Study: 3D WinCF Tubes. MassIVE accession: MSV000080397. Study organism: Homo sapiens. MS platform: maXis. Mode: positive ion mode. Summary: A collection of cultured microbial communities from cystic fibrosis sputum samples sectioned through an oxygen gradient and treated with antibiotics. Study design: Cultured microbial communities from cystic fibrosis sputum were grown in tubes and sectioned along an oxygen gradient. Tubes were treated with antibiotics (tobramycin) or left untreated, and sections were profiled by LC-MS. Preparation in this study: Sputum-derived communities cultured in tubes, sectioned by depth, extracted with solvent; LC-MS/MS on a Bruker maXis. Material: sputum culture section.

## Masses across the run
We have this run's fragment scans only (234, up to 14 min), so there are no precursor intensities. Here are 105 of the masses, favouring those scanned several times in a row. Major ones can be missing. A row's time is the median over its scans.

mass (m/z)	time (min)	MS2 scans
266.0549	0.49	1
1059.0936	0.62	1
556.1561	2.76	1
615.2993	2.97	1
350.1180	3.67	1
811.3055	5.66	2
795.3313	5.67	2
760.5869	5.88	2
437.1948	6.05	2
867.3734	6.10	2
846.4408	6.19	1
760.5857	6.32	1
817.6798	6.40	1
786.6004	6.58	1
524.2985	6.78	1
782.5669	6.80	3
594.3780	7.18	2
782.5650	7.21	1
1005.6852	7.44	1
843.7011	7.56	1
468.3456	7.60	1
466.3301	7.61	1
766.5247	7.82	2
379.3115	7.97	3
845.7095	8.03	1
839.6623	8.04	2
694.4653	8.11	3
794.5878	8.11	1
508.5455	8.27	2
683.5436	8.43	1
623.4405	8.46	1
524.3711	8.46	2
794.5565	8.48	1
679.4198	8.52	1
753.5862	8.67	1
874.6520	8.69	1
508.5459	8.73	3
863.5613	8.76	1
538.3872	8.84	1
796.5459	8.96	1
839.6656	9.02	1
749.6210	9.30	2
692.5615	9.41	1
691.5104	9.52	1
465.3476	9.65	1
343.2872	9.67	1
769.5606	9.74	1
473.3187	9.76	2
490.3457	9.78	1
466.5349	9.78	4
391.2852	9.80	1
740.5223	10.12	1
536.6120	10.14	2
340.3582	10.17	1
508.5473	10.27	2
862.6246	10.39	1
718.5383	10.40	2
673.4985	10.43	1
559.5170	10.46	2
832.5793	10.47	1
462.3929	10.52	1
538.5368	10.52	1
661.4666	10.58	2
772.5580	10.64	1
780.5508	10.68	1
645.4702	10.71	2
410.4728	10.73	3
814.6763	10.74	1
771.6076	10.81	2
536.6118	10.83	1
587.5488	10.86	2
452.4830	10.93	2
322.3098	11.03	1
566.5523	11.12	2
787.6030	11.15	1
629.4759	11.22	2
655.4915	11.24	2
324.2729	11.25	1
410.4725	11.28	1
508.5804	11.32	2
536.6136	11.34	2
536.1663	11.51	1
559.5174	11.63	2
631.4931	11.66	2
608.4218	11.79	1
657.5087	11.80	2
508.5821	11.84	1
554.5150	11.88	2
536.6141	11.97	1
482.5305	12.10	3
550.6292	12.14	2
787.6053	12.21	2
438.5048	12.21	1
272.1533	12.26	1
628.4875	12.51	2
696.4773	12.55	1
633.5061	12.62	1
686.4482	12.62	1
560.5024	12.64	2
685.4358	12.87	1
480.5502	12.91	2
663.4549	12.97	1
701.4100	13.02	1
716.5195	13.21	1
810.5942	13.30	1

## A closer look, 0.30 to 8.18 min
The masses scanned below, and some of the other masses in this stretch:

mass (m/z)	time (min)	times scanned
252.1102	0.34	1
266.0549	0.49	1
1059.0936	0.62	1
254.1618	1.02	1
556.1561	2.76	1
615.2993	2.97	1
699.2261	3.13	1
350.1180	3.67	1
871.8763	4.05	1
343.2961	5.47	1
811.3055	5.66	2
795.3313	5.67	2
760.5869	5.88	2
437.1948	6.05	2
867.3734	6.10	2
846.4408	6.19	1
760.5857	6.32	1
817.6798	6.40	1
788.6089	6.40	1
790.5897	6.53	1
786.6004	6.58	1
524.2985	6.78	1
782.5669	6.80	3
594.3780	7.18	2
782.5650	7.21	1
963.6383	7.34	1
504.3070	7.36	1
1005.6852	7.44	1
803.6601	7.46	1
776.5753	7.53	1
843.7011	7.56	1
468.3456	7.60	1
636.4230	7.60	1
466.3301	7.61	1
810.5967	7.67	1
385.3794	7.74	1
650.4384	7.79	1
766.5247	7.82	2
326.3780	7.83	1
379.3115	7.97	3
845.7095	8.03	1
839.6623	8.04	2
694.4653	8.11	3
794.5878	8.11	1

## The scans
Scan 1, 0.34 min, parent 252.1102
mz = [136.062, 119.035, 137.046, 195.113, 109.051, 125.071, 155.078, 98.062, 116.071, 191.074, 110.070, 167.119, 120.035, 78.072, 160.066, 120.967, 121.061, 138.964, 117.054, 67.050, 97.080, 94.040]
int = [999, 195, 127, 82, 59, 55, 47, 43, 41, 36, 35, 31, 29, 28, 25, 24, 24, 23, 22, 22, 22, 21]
C10H14N5O3+; most likely C10H13N5O3 as [M+H]+. No structure assigned. A better scan would help confirm this.
Peaks: 109.051 C4H5N4+; 116.071 C5H10NO2+; 119.035 C5H3N4+; 125.071 C6H9N2O+; 136.062 C5H6N5+; 137.046 C5H5N4O+
Ranked candidates for C10H13N5O3 [M+H]+: 0.13 cordycepin, Nc1ncnc2c1ncn2C1OC(CO)CC1O; 0.04 5'-deoxyadenosine, CC1OC(n2cnc3c(N)ncnc32)C(O)C1O; 0.03 Oxetanocin A, Nc1ncnc2c1ncn2C1OC(CO)C1CO; 0.80 none of these

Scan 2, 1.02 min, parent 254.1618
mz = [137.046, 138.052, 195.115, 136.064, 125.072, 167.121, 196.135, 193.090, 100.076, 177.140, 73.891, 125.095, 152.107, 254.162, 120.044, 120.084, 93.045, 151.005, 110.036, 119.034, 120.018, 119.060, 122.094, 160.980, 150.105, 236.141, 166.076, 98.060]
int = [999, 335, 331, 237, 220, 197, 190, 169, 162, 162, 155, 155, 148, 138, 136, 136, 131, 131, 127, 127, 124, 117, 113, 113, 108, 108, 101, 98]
[M+H]+ of C11H19N5O2; a weak lead is Verpacamide A, NC(N)=NCCCC1NC(=O)C2CCCN2C1=O or something close to it. Likely class: Carboxylic acids and derivatives. A better scan would help confirm this.
Peaks: 93.045 C5H5N2+; 98.060 C5H8NO+; 100.076 C5H10NO+; 119.034 C5H3N4+; 119.060 C7H7N2+; 120.044 C7H6NO+; 125.072 C6H9N2O+; 125.095 C8H13O+; 137.046 C5H5N4O+; 152.107 C9H14NO+; 254.162 C11H20N5O2+ (precursor)

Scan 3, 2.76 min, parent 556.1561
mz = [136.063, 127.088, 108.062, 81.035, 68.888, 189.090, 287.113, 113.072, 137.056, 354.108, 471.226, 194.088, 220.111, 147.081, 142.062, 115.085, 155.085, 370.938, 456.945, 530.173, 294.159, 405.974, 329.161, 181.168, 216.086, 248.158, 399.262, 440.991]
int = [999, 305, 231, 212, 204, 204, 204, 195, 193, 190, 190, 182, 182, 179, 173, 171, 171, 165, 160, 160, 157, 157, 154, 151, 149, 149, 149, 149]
Tentative composition C20H27N7O10P+. A better scan would help confirm this.
Peaks: 81.035 C5H5O+; 142.062 C3H13NO3P+; 147.081 C10H11O+; 155.085 C12H11+; 181.168 C11H21N2+
Ranked candidates for C20H26N7O10P [M+H]+: 0.24 Cc1cn(C2CC(OP(=O)(O)OCC3OC(n4cnc5c(N)ncnc54)CC3O)C(CO)O2)c(=O)[nH]c1=O; 0.04 Cc1cn(C2CC(O)C(COP(=O)(O)OCC3OC(n4cnc5c(N)ncnc54)CC3O)O2)c(=O)[nH]c1=O; 0.04 Cc1cn(C2CC(O)C(COP(=O)(O)OC3CC(n4cnc5c(N)ncnc54)OC3CO)O2)c(=O)[nH]c1=O; 0.04 Cc1cn(C2CC(O)C(COP(=O)(O)OC3CC(n4cnc5cnc(N)nc54)OC3CO)O2)c(=O)[nH]c1=O; 0.64 none of these

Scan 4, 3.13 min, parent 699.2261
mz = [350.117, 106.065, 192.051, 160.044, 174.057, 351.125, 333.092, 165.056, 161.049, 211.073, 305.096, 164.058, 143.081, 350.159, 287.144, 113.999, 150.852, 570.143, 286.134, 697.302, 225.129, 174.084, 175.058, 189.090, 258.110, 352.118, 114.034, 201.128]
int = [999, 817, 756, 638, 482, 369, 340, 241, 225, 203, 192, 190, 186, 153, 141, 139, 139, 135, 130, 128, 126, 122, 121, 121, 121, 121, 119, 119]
Tentative composition C32H39N6O8S2+.
Peaks: 106.065 C7H8N+; 113.999 C4H4NOS+; 143.081 C6H11N2O2+; 160.044 C6H10NO2S+; 174.057 C7H12NO2S+; 201.128 C14H17O+

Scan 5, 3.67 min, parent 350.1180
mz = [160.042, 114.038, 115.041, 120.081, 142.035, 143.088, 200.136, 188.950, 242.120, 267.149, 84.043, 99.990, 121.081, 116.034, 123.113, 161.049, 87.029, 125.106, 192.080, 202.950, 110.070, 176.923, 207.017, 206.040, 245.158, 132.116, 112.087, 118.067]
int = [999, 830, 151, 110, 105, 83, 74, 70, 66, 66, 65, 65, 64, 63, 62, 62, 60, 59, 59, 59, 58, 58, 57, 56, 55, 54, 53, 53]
[M+H]+ of C16H19N3O4S; a weak lead is Ampicillin, CC1(C)SC2C(NC(=O)C(N)c3ccccc3)C(=O)N2C1C(=O)O or something close to it.
Peaks: 84.043 C4H6NO+; 110.070 C5H8N3+; 112.087 C5H10N3+; 114.038 C5H8NS+; 116.034 C4H6NO3+; 120.081 C8H10N+; 125.106 C7H13N2+; 143.088 C8H15S+; 160.042 C6H10NO2S+

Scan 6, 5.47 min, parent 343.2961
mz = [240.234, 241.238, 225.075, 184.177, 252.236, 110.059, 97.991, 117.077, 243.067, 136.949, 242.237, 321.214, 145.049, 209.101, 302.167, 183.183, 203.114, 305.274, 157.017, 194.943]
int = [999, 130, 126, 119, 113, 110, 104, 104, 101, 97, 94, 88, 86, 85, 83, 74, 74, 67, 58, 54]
The ion is C19H39N2O3+.

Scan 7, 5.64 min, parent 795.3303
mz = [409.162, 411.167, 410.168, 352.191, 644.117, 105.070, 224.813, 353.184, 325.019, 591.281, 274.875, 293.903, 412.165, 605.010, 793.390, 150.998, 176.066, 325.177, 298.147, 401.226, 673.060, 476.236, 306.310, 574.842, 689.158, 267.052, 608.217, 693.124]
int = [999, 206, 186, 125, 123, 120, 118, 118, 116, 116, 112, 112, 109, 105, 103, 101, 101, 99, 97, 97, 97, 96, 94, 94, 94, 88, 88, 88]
Tentative composition C44H52NaO12+. Another ion of the same compound would help confirm this.
Peaks: 105.070 C8H9+; 325.019 C13H9O10+; 353.184 C24H26NaO+; 591.281 C31H43O11+

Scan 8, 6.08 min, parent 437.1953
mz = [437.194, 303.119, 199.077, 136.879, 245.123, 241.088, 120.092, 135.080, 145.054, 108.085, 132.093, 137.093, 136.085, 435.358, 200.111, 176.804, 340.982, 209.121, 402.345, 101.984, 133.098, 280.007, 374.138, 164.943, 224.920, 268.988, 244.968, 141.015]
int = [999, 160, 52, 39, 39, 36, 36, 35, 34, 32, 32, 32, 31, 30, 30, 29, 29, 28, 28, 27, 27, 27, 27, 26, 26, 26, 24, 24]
Tentative composition C24H30NaO6+. A better scan would help confirm this.

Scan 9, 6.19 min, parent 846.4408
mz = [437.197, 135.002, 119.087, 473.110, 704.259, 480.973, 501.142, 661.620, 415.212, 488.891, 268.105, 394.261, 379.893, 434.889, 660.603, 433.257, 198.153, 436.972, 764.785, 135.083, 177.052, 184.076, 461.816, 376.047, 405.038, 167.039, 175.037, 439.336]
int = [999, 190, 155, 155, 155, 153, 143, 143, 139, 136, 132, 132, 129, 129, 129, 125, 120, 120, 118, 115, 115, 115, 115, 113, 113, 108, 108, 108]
Tentative composition C48H64NO12+. Another ion of the same compound would help confirm this.
Peaks: 175.037 C10H7O3+; 376.047 C13H14NO12+; 394.261 C22H36NO5+; 415.212 C24H31O6+; 433.257 C25H37O6+; 439.336 C33H43+

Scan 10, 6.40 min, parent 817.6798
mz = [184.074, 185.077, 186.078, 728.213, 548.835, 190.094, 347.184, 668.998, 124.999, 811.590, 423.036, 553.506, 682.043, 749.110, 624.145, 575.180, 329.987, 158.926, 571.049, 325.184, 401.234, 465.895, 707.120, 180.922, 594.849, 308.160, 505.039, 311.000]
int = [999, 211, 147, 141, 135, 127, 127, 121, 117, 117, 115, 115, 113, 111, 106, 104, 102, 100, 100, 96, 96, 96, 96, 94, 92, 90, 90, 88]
Likely the lipid PC O-38:2 (C46H90NO7P, [M+NH4]+).

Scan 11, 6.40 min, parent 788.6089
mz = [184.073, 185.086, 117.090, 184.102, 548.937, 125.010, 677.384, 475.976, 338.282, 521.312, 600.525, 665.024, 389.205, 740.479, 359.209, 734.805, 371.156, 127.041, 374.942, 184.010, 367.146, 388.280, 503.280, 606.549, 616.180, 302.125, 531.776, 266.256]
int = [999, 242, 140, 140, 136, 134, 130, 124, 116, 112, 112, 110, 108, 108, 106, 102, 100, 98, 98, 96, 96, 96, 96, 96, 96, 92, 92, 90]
Tentative composition C44H87NO8P+. A better scan would help confirm this.
Peaks: 117.090 C6H13O2+

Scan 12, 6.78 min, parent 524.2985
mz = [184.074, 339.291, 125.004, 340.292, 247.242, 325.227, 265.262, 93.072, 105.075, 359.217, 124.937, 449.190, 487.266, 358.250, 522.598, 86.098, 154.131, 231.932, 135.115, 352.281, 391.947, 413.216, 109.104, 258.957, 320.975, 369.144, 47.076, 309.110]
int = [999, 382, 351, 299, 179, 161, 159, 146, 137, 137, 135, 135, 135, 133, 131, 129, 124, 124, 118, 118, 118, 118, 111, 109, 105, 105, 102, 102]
Tentative composition C24H47NO9P+.

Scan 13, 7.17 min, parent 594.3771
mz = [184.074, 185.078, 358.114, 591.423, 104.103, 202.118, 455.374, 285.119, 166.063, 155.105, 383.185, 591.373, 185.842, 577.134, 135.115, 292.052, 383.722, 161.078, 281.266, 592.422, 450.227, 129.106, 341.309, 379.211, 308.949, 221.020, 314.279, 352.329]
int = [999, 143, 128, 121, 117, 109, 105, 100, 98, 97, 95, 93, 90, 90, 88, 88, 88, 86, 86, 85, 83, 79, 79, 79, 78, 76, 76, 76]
Tentative composition C29H57NO9P+.
Peaks: 155.105 C9H15O2+; 221.020 C7H10O6P+; 383.185 C16H32O8P+; 450.227 C20H37NO8P+; 455.374 C27H51O5+

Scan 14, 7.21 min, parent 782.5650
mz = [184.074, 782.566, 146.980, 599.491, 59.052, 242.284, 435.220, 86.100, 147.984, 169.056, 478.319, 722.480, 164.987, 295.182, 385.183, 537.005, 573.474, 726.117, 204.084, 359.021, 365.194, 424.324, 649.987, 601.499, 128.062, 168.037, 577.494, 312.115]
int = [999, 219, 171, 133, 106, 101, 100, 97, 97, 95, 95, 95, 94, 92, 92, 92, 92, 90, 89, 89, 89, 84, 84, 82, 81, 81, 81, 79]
Likely the lipid PC 36:4 (C44H80NO8P, [M+H]+).
Peaks: 242.284 C16H36N+; 577.494 C33H70O5P+; 782.566 C44H81NO8P+ (precursor)

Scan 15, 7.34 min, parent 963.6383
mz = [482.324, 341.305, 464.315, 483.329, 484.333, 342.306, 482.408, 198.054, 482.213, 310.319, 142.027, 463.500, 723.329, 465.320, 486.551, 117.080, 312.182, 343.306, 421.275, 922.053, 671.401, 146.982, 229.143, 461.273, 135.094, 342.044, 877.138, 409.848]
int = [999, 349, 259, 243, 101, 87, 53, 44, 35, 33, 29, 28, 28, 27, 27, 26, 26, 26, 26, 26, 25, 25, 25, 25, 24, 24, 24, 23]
Tentative composition C46H97N2O14P2+. Likely class: Glycerophospholipids.
Peaks: 198.054 C12H8NO2+

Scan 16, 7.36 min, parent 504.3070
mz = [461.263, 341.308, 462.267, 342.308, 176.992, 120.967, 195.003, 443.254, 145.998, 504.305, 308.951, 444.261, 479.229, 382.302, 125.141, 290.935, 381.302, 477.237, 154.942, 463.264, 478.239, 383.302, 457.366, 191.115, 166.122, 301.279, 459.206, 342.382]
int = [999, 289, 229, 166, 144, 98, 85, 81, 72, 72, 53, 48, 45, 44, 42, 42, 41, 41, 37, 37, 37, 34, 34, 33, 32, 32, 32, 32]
Tentative: LPE 18:0 (C23H48NO7P, [M+Na]+).
Peaks: 120.967 C2H2O4P+; 145.998 C2H6NNaO3P+; 176.992 C3H7NaO5P+; 443.254 C21H41NaO6P+ (C2H7NO lost); 461.263 C21H43NaO7P+ (C2H5N lost); 504.305 C23H48NNaO7P+ (precursor)

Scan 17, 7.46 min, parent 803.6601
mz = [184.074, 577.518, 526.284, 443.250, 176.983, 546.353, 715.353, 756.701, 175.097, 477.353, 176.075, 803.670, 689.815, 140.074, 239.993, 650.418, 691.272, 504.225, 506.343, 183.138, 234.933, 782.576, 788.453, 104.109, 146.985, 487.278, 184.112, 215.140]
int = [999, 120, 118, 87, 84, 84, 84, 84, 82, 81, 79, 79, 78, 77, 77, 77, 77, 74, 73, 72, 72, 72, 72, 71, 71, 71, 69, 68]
Tentative composition C45H92N2O7P+.
Peaks: 183.138 C11H19O2+; 184.112 C13H14N+; 215.140 C10H19N2O3+; 803.670 C45H92N2O7P+ (precursor)

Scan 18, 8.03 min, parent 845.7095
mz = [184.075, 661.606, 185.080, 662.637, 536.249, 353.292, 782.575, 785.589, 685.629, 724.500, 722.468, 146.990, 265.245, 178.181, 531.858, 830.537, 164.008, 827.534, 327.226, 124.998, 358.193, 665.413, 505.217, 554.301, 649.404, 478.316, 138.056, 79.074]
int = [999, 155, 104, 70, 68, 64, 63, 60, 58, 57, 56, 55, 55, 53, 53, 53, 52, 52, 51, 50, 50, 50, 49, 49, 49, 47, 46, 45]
Likely the lipid PC O-40:2 (C48H94NO7P, [M+NH4]+).
Peaks: 138.056 C7H8NO2+

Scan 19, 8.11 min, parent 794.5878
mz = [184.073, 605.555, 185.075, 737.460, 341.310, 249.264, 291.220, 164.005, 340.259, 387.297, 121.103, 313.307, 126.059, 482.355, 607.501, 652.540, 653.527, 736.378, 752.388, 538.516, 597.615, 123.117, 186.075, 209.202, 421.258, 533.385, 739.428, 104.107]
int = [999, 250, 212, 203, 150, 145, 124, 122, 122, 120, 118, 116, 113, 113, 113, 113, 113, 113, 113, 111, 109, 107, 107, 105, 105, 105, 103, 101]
Tentative composition C42H85NO10P+. Another ion of the same compound would help confirm this.
Peaks: 104.107 C5H14NO+; 123.117 C9H15+; 313.307 C20H41O2+; 340.259 C16H39NO4P+; 421.258 C24H37O6+; 482.355 C24H53NO6P+; 538.516 C34H68NO3+; 597.615 C39H81O3+; 607.501 C34H72O6P+; 652.540 C39H75NO4P+; 653.527 C39H74O5P+

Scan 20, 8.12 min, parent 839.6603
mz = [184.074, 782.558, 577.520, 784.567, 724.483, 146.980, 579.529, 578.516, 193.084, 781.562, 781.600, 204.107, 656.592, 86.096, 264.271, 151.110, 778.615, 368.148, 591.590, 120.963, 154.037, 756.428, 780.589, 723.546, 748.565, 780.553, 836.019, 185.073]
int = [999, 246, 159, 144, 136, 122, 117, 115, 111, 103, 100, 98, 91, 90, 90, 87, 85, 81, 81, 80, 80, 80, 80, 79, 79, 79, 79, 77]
Tentatively the lipid PC O-40:5 (C48H88NO7P, [M+NH4]+). A better scan would help confirm this.
Peaks: 86.096 C5H12N+; 151.110 C10H15O+; 193.084 C11H13O3+; 723.546 C41H76N2O6P+; 778.615 C46H85NO6P+ (C2H7NO lost); 780.589 C45H83NO7P+ (C3H9N lost)

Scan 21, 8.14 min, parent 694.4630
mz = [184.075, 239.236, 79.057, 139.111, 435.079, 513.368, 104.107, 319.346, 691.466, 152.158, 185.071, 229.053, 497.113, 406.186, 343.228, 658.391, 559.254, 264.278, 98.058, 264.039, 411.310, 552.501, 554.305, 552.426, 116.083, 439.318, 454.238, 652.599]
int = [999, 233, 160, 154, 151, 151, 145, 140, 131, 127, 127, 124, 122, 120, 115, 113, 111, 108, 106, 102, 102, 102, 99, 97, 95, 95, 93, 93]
Tentatively the lipid PC 27:1;O2 (C35H68NO10P, [M+H]+). A better scan would help confirm this.
Peaks: 104.107 C5H14NO+; 139.111 C9H15O+; 239.236 C16H31O+; 406.186 C14H33NO10P+; 411.310 C24H43O5+; 439.318 C22H48O6P+; 513.368 C29H54O5P+; 552.426 C32H58NO6+; 552.501 C34H66NO4+; 554.305 C25H49NO10P+

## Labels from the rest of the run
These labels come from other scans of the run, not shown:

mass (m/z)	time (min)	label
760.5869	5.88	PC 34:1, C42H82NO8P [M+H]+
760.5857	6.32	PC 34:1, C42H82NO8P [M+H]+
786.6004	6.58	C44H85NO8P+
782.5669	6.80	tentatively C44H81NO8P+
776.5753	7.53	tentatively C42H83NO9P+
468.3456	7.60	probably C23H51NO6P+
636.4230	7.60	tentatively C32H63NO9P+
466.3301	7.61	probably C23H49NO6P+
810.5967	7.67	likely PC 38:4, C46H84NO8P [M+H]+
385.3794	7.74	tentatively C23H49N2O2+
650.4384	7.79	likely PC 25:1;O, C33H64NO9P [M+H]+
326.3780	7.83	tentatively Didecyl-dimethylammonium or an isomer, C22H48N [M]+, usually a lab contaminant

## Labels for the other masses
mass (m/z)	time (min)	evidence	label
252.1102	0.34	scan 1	probably C10H13N5O3 [M+H]+
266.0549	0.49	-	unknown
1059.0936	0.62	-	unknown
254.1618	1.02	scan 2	tentatively Verpacamide A or an isomer, C11H19N5O2 [M+H]+
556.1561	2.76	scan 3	tentatively C20H27N7O10P+
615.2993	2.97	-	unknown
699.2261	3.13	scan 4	tentatively C32H39N6O8S2+
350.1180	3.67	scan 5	tentatively Ampicillin or an isomer, C16H19N3O4S [M+H]+
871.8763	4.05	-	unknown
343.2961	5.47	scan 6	probably C19H39N2O3+
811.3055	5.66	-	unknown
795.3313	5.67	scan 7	tentatively C44H52NaO12+
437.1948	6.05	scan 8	tentatively C24H30NaO6+
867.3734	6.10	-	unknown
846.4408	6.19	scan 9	tentatively C48H64NO12+
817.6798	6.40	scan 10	likely PC O-38:2, C46H90NO7P [M+NH4]+
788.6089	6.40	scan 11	tentatively C44H87NO8P+
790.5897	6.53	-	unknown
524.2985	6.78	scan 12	tentatively C24H47NO9P+
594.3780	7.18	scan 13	tentatively C29H57NO9P+
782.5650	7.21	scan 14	likely PC 36:4, C44H80NO8P [M+H]+
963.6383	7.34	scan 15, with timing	probably [2M+H]+ of the molecule that gives 504.3070 (tentatively LPE 18:0 or an isomer)
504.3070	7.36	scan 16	tentatively LPE 18:0 or an isomer, C23H48NO7P [M+Na]+
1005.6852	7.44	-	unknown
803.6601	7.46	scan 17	tentatively C45H92N2O7P+
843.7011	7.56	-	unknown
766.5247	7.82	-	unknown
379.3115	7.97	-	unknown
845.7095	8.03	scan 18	likely PC O-40:2, C48H94NO7P [M+NH4]+
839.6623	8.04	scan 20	tentatively PC O-40:5, C48H88NO7P [M+NH4]+
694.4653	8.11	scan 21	tentatively PC 27:1;O2, C35H68NO10P [M+H]+
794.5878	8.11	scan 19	tentatively C42H85NO10P+

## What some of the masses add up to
- At 7.36 min, 2 masses probably come from one molecule, tentatively LPE 18:0 or an isomer (C23H48NO7P): 504.3070 [M+Na]+ and 963.6383 [2M+H]+.